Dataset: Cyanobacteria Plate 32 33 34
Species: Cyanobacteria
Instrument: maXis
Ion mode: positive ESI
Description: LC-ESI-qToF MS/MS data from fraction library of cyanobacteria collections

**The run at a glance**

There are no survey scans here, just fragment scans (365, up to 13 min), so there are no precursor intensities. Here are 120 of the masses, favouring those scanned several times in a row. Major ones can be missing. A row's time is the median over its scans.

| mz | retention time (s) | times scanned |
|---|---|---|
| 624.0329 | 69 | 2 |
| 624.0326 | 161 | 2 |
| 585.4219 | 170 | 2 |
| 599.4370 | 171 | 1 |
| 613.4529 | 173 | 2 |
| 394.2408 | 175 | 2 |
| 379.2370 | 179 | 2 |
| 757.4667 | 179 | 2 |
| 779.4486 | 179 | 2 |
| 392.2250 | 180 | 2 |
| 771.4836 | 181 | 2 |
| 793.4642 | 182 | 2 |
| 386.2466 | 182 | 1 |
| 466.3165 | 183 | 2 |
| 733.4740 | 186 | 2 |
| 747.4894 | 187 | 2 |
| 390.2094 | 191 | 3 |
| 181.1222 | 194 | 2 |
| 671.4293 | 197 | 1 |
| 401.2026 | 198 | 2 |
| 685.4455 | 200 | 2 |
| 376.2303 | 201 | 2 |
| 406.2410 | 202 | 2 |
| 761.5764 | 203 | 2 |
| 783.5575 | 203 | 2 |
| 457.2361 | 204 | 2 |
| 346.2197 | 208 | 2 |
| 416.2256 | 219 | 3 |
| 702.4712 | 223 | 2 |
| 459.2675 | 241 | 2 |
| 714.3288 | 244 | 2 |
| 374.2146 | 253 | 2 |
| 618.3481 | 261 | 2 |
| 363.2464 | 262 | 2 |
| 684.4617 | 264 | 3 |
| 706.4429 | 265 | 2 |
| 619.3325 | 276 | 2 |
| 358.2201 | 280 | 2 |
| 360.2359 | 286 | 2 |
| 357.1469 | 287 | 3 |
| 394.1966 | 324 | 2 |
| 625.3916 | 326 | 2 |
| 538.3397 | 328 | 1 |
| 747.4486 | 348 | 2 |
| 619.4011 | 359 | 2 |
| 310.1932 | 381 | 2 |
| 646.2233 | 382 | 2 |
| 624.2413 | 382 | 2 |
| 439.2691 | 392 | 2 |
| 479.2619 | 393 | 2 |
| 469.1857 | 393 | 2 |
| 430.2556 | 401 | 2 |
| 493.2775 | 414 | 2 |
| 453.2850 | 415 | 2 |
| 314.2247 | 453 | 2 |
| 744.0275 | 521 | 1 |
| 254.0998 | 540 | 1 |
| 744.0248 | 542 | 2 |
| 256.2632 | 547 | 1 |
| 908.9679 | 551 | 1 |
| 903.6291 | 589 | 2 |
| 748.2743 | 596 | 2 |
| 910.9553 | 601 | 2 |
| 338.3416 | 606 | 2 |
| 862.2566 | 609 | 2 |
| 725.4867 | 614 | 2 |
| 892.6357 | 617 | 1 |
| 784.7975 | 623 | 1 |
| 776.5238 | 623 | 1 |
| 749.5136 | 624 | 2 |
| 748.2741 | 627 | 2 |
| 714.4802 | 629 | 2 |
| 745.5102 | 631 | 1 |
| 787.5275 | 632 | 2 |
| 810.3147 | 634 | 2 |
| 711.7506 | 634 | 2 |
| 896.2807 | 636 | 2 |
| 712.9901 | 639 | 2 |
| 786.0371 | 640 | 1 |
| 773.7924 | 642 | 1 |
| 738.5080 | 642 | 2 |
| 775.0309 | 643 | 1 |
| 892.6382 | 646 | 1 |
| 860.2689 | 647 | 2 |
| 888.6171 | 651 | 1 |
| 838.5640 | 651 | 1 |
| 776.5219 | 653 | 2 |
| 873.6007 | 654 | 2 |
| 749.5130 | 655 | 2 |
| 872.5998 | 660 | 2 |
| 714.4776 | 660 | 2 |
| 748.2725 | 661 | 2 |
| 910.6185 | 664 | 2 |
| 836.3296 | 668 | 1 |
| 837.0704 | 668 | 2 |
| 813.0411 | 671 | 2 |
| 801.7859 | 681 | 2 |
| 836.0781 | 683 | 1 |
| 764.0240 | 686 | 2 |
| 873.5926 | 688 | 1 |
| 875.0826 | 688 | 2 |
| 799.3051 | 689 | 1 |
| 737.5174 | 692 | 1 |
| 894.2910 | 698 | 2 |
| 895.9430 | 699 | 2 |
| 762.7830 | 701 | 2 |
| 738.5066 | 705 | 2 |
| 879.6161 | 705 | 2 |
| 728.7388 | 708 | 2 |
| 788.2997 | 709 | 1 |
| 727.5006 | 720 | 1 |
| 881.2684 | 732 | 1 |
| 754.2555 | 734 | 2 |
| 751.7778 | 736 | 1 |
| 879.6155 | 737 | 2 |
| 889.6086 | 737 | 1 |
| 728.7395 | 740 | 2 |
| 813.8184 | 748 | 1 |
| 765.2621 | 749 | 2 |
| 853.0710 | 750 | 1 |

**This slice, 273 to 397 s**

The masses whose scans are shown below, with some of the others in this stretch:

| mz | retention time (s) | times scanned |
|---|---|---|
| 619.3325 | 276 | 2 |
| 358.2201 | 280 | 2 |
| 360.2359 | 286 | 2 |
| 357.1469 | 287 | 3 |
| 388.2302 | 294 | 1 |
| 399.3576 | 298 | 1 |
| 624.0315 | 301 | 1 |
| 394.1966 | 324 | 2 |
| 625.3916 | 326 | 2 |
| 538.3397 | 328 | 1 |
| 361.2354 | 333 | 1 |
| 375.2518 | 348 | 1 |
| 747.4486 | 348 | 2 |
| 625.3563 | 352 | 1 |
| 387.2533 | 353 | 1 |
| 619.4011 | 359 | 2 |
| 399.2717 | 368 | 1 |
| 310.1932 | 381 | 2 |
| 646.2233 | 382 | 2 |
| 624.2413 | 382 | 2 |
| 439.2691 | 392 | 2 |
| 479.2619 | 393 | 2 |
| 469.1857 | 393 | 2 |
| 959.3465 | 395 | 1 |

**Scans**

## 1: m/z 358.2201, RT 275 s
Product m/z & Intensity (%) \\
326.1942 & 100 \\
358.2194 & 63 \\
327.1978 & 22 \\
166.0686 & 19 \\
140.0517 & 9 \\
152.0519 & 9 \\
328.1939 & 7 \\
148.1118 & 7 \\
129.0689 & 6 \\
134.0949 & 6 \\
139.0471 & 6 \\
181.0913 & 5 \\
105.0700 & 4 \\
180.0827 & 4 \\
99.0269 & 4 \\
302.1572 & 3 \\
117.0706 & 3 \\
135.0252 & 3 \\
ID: Precursor loses CH4O to 326.1942. Low-mass fragments fit 148.1118 C10H14N+. Candidate ion formulas, none certain: C22H32NOS+ 0.35. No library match.

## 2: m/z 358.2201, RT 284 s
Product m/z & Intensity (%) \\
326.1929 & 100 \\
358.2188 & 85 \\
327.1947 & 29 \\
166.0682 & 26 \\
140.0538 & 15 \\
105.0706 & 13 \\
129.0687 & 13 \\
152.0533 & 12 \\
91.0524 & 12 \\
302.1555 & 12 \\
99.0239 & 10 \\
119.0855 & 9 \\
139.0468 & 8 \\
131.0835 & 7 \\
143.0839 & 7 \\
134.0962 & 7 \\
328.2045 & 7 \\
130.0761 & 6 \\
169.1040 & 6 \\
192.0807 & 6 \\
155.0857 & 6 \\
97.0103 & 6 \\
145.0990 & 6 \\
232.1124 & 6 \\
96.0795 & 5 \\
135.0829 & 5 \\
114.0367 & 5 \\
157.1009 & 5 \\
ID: Precursor loses CH4O to 326.1929, C4H8 to 302.1555. Low-mass fragments fit 157.1009 C12H13+, 155.0857 C12H11+, 134.0962 C9H12N+, 119.0855 C9H11+, 105.0706 C8H9+. Candidate ion formulas, none certain: C22H32NOS+ 0.28. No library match.

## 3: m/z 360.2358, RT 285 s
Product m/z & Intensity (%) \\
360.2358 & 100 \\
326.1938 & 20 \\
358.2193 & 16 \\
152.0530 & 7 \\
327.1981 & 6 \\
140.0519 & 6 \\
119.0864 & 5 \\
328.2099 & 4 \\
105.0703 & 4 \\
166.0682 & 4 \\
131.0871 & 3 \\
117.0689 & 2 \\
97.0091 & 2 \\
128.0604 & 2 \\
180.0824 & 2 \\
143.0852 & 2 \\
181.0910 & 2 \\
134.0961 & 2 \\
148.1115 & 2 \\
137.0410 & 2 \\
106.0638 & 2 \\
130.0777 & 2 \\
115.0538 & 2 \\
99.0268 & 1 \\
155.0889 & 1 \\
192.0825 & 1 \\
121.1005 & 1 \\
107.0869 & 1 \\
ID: Tentatively Curacin D, C=CCC(CCC=CC=CCCC=CC1CSC(C2CC2C)=N1)OC or a related isomer (C22H33NOS, [M+H]+).
Candidates for C22H33NOS [M+H]+, with the chance of each:
Curacin D, C=CCC(CCC=CC=CCCC=CC1CSC(C2CC2C)=N1)OC 37%
C=CCC(O)CCC(C)=CC=CCCC=CC1CSC(C2CC2C)=N1 9%
C=CCC(CCC(C)=CC=CCCC=CC1CSC(C2CC2)=N1)OC 9%
other 45%
Fragment ions:
99.0268 C5H7S+
105.0703 C8H9+
115.0538 C9H7+
117.0689 C9H9+
119.0864 C9H11+
121.1005 C9H13+
134.0961 C9H12N+
137.0410 C8H9S+
140.0519 C7H10NS+
143.0852 C11H11+
148.1115 C10H14N+
152.0530 C8H10NS+
155.0889 C9H15S+
166.0682 C9H12NS+
326.1938 C21H28NS+
328.2099 C21H30NS+ (loss of CH4O)
360.2358 C22H34NOS+ precursor

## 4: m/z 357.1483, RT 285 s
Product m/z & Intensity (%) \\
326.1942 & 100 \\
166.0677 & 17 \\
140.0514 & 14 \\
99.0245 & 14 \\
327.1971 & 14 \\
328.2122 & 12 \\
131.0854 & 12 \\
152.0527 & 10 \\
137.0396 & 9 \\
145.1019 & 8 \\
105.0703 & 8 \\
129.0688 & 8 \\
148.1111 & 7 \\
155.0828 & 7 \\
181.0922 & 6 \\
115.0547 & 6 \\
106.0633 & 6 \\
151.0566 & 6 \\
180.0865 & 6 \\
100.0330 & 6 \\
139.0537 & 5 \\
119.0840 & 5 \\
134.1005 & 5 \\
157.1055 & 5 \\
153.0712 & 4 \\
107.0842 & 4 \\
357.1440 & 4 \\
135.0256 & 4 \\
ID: Low-mass fragments fit 145.1019 C11H13+, 131.0854 C10H11+, 115.0547 C9H7+, 105.0703 C8H9+. No formula scored well. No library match.

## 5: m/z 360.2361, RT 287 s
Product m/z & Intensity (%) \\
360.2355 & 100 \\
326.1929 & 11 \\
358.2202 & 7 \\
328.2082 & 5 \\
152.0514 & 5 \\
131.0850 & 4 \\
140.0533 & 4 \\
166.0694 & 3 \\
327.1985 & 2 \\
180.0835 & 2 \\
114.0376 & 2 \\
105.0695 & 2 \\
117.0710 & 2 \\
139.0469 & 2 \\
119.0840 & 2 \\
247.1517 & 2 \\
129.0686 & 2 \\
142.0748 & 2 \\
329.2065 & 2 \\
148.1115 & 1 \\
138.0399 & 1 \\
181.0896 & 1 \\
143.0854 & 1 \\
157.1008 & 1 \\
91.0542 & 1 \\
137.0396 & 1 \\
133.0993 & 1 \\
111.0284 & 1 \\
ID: Tentatively Curacin D, C=CCC(CCC=CC=CCCC=CC1CSC(C2CC2C)=N1)OC or a related isomer (C22H33NOS, [M+H]+).
Candidates for C22H33NOS [M+H]+, with the chance of each:
Curacin D, C=CCC(CCC=CC=CCCC=CC1CSC(C2CC2C)=N1)OC 37%
C=CCC(O)CCC(C)=CC=CCCC=CC1CSC(C2CC2C)=N1 9%
C=CCC(CCC(C)=CC=CCCC=CC1CSC(C2CC2)=N1)OC 9%
other 45%
Fragment ions:
91.0542 C7H7+
105.0695 C8H9+
114.0376 C5H8NS+
131.0850 C10H11+
140.0533 C7H10NS+
143.0854 C11H11+
148.1115 C10H14N+
157.1008 C12H13+
166.0694 C9H12NS+
180.0835 C10H14NS+
181.0896 C13H11N+•
247.1517 C16H23S+
326.1929 C21H28NS+
328.2082 C21H30NS+ (loss of CH4O)
360.2355 C22H34NOS+ precursor

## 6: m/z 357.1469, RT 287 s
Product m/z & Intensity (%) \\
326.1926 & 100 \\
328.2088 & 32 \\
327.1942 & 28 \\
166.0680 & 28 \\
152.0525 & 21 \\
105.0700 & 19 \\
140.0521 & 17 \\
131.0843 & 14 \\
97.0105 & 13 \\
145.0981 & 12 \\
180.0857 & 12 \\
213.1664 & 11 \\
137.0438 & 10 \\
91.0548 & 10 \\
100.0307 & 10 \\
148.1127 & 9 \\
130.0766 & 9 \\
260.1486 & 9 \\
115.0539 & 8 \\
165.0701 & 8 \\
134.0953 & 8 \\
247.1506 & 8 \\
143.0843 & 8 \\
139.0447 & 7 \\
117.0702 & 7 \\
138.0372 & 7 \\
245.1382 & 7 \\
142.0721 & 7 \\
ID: Low-mass fragments fit 148.1127 C10H14N+, 117.0702 C9H9+, 115.0539 C9H7+, 105.0700 C8H9+, 91.0548 C7H7+. No formula scored well. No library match.

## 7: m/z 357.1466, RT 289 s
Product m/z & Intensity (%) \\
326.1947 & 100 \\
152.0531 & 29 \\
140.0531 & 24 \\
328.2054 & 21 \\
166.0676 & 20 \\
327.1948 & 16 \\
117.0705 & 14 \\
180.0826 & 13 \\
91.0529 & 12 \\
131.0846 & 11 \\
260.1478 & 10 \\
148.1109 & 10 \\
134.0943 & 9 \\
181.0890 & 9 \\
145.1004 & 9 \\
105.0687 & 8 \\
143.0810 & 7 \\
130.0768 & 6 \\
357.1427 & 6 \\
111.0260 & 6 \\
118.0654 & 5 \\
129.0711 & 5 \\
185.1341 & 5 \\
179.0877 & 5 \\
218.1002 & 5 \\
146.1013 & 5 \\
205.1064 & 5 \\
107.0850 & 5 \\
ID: Low-mass fragments fit 145.1004 C11H13+, 143.0810 C6H11N2O2+, 118.0654 C8H8N+, 117.0705 C9H9+. No formula scored well. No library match.

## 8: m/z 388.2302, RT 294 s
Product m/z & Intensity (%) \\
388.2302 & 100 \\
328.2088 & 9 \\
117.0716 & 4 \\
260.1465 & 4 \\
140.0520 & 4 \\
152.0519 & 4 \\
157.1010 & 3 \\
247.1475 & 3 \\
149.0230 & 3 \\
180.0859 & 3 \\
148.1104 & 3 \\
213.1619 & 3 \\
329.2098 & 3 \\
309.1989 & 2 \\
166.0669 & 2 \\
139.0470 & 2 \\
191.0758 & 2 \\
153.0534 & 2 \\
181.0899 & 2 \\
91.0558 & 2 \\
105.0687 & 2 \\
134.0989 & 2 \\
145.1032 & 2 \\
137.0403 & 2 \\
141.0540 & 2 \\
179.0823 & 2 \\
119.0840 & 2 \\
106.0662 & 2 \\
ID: Precursor loses C2H4O2 to 328.2088. Low-mass fragments fit 157.1010 C12H13+, 106.0662 C7H8N+. No formula scored well. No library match.

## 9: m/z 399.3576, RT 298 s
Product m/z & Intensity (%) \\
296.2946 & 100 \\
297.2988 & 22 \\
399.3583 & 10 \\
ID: Likely pendecamaine, CCCCCCCCCCCCCCCC(=O)NCCC[N+](C)(C)CC(=O)[O-] or a close isomer (C23H46N2O3, [M+H]+). Likely class: Carboxylic acids and derivatives.
Fragment ions:
296.2946 C19H38NO+
399.3583 C23H47N2O3+ precursor

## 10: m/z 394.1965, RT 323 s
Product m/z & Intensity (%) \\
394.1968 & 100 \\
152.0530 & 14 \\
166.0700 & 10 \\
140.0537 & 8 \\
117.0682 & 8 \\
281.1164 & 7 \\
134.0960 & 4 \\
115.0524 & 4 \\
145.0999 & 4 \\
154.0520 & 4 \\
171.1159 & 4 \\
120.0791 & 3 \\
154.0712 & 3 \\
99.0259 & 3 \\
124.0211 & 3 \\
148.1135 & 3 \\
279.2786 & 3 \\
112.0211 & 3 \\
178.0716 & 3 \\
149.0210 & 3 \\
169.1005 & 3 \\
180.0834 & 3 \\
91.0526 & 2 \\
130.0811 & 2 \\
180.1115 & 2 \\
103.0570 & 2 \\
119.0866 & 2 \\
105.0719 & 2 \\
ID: Low-mass fragments fit 169.1005 C13H13+, 134.0960 C9H12N+. No formula scored well. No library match.

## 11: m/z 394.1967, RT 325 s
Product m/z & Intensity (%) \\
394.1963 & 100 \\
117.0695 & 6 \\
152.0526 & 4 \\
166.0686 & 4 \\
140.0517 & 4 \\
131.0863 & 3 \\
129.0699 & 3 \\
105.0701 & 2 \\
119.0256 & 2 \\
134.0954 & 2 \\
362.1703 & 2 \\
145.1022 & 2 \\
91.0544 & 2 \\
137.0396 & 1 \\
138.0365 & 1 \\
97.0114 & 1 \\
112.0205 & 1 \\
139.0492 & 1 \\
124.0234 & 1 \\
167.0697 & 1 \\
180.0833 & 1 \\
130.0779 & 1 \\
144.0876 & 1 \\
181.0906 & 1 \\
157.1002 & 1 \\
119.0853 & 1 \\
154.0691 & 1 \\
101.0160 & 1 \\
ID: Precursor loses CH4O to 362.1703. Low-mass fragments fit 131.0863 C10H11+, 129.0699 C10H9+, 119.0853 C9H11+, 117.0695 C9H9+, 105.0701 C8H9+, 91.0544 C7H7+. Often a marker: 91.0544 (benzyl or tropylium); isomers are possible. No formula scored well. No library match.

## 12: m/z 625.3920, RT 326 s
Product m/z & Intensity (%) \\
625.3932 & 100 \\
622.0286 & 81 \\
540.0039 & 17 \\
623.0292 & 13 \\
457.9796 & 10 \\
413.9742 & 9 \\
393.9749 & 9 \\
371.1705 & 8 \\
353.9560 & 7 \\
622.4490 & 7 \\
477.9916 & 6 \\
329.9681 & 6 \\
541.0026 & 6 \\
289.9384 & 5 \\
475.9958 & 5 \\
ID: Best ion formula, uncertain: C34H57O10+. The call may need more than this one scan. Some main peaks are unassigned, so the spectrum may be mixed.

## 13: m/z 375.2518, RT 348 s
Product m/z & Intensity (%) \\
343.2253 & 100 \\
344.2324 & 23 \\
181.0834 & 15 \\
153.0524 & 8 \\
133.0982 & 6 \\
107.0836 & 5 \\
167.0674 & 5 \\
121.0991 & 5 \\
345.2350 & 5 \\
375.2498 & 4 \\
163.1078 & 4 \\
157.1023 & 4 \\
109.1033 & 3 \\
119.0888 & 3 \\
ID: Best ion formula, uncertain: C21H36NaO4+. The call may need more than this one scan.
Fragment ions:
153.0524 C6H10NaO3+
167.0674 C7H12NaO3+
181.0834 C8H14NaO3+
343.2253 C20H32NaO3+ (loss of CH4O)
344.2324 C20H33NaO3+•
375.2498 C21H36NaO4+ precursor

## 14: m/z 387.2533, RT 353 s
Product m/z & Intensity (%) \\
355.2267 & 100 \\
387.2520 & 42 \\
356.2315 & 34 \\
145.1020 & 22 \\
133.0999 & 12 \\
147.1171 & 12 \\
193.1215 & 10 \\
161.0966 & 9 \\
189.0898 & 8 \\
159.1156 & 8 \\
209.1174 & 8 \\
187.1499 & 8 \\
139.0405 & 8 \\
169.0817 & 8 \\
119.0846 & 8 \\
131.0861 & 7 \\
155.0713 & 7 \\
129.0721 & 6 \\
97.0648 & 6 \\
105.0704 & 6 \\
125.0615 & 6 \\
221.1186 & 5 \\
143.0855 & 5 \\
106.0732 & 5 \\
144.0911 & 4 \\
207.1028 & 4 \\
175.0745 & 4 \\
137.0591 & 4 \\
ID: C24H35O4+; most likely C24H34O4 as [M+H]+. No structure assigned.
Fragment ions:
97.0648 C6H9O+
105.0704 C8H9+
119.0846 C9H11+
131.0861 C10H11+
143.0855 C11H11+
145.1020 C11H13+
147.1171 C11H15+
161.0966 C11H13O+
189.0898 C12H13O2+
193.1215 C12H17O2+
207.1028 C12H15O3+
209.1174 C12H17O3+
221.1186 C13H17O3+
355.2267 C23H31O3+ (loss of CH4O)
387.2520 C24H35O4+ precursor

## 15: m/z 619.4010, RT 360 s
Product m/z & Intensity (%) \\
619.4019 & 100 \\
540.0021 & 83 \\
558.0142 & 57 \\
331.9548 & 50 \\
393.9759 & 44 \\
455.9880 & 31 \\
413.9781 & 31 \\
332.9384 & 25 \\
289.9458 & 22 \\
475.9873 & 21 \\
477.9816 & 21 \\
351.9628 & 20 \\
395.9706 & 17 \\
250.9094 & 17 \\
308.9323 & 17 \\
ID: Best ion formula, uncertain: C39H55O6+. The call may need more than this one scan. Some main peaks are unassigned, so the spectrum may be mixed.

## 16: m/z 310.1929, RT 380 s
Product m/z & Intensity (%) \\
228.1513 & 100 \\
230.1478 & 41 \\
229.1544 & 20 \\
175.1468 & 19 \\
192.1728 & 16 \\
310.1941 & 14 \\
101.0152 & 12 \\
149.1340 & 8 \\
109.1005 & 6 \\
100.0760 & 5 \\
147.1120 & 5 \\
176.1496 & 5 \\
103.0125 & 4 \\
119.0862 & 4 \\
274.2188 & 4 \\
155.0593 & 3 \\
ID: Low-mass fragments fit 109.1005 C8H13+, 100.0760 C5H10NO+. No formula scored well. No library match.

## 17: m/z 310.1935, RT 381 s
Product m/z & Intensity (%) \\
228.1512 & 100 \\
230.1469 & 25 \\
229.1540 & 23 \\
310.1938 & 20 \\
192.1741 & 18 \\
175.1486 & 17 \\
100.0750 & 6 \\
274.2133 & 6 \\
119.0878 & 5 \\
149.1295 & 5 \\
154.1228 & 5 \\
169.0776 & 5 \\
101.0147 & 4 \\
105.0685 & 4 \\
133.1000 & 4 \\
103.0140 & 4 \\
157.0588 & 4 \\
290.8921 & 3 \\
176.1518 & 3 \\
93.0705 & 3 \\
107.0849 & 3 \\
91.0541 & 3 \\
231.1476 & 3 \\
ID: Likely Janthielamide, CC(C)=CC(=O)NCCC(C)C=CCC(C)C=CC=CCl or a close isomer (C18H28ClNO, [M+H]+). Likely class: Fatty Acyls.
Fragment ions:
100.0750 C5H10NO+
101.0147 C5H6Cl+
154.1228 C9H16NO+
169.0776 C10H14Cl+
175.1486 C13H19+
192.1741 C13H22N+
228.1512 C13H23ClN+ (loss of C5H6O)
310.1938 C18H29ClNO+ precursor

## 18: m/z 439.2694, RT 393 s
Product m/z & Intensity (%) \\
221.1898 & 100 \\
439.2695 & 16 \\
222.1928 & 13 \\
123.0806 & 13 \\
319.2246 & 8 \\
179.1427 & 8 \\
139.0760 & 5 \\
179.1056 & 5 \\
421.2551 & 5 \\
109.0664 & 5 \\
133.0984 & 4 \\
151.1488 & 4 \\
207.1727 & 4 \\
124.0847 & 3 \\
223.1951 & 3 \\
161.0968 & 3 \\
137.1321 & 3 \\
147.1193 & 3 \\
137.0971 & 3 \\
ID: Best ion formula, uncertain: C24H39O7+.
Fragment ions:
123.0806 C8H11O+
139.0760 C8H11O2+
179.1056 C11H15O2+
179.1427 C12H19O+
221.1898 C15H25O+
319.2246 C20H31O3+
439.2695 C24H39O7+ precursor

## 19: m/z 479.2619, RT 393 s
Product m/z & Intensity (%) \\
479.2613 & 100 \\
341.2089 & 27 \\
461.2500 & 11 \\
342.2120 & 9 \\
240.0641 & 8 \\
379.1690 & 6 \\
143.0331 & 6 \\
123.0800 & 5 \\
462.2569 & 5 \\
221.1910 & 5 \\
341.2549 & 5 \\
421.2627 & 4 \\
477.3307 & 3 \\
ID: C24H40NaO8+; most likely C24H40O8 as [M+Na]+. No structure assigned.
Fragment ions:
123.0800 C8H11O+
143.0331 C6H7O4+
221.1910 C15H25O+
240.0641 C11H12O6+•
461.2500 C24H38NaO7+ (loss of H2O)
462.2569 C24H39NaO7+•
479.2613 C24H40NaO8+ precursor

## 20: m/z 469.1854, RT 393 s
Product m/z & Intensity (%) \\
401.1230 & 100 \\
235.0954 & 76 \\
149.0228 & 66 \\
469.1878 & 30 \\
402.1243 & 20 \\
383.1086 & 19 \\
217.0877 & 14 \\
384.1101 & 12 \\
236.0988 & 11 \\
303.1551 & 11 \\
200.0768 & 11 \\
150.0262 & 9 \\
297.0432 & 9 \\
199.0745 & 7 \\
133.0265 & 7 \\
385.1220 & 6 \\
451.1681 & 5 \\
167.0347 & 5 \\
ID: Best ion formula, uncertain: C26H29O8+. Another ion of the same compound would help confirm this.
Fragment ions:
149.0228 C8H5O3+
167.0347 C8H7O4+
199.0745 C13H11O2+
235.0954 C13H15O4+
401.1230 C21H21O8+ (loss of C5H8)
469.1878 C26H29O8+ precursor

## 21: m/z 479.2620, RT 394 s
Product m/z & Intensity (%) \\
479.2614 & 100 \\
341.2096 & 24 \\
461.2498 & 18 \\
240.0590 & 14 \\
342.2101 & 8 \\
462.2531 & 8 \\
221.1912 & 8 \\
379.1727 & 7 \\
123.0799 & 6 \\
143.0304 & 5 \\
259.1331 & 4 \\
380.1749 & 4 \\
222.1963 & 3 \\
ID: C24H40NaO8+; most likely C24H40O8 as [M+Na]+. No structure assigned.
Fragment ions:
123.0799 C8H11O+
143.0304 C4H8NaO4+
221.1912 C15H25O+
259.1331 C16H19O3+
379.1727 C18H28NaO7+
461.2498 C24H38NaO7+ (loss of H2O)
479.2614 C24H40NaO8+ precursor

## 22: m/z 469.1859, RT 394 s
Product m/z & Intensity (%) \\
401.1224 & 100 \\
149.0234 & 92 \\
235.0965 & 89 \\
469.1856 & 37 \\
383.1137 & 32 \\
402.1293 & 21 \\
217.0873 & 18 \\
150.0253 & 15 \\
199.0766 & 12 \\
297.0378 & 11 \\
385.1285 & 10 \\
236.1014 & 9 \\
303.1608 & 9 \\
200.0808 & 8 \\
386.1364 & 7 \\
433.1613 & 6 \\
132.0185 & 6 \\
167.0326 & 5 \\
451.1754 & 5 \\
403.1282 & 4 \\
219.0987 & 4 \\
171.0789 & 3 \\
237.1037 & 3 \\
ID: Best ion formula, uncertain: C26H29O8+.
Fragment ions:
149.0234 C8H5O3+
235.0965 C13H15O4+
297.0378 C16H9O6+
303.1608 C18H23O4+
383.1137 C21H19O7+ (loss of C5H10O)
385.1285 C21H21O7+ (loss of C5H8O)
401.1224 C21H21O8+ (loss of C5H8)
402.1293 C21H22O8+•
433.1613 C26H25O6+ (loss of 2 H2O)
451.1754 C26H27O7+ (loss of H2O)
469.1856 C26H29O8+ precursor

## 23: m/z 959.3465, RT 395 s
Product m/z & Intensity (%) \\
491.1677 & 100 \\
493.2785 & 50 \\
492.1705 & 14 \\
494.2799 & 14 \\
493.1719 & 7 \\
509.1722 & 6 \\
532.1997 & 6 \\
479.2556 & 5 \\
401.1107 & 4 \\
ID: Best ion formula, uncertain: C52H56NaO16+. Another ion of the same compound would help confirm this.

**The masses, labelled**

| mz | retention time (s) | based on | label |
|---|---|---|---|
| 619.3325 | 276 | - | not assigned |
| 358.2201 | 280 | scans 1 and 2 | not assigned |
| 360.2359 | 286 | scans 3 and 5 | tentatively Curacin D or an isomer, C22H33NOS [M+H]+ |
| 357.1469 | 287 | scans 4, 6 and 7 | not assigned |
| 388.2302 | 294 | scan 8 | not assigned |
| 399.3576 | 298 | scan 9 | likely pendecamaine or an isomer, C23H46N2O3 [M+H]+, usually a lab contaminant |
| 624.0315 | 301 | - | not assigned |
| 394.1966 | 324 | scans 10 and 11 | not assigned |
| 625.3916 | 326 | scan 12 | tentatively C34H57O10+ (the spectrum may be mixed) |
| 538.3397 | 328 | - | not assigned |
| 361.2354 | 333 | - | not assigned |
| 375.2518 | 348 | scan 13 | tentatively C21H36NaO4+ |
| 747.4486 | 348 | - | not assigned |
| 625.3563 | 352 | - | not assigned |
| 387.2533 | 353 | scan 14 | probably C24H34O4 [M+H]+ |
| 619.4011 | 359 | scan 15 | tentatively C39H55O6+ (the spectrum may be mixed) |
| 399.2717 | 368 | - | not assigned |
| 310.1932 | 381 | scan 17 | likely Janthielamide or an isomer, C18H28ClNO [M+H]+ |
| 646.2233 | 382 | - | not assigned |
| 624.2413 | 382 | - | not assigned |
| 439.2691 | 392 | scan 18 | tentatively C24H39O7+ |
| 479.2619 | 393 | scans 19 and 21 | probably C24H40O8 [M+Na]+ |
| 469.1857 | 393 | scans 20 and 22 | tentatively C26H29O8+ |
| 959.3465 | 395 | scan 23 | tentatively C52H56NaO16+ |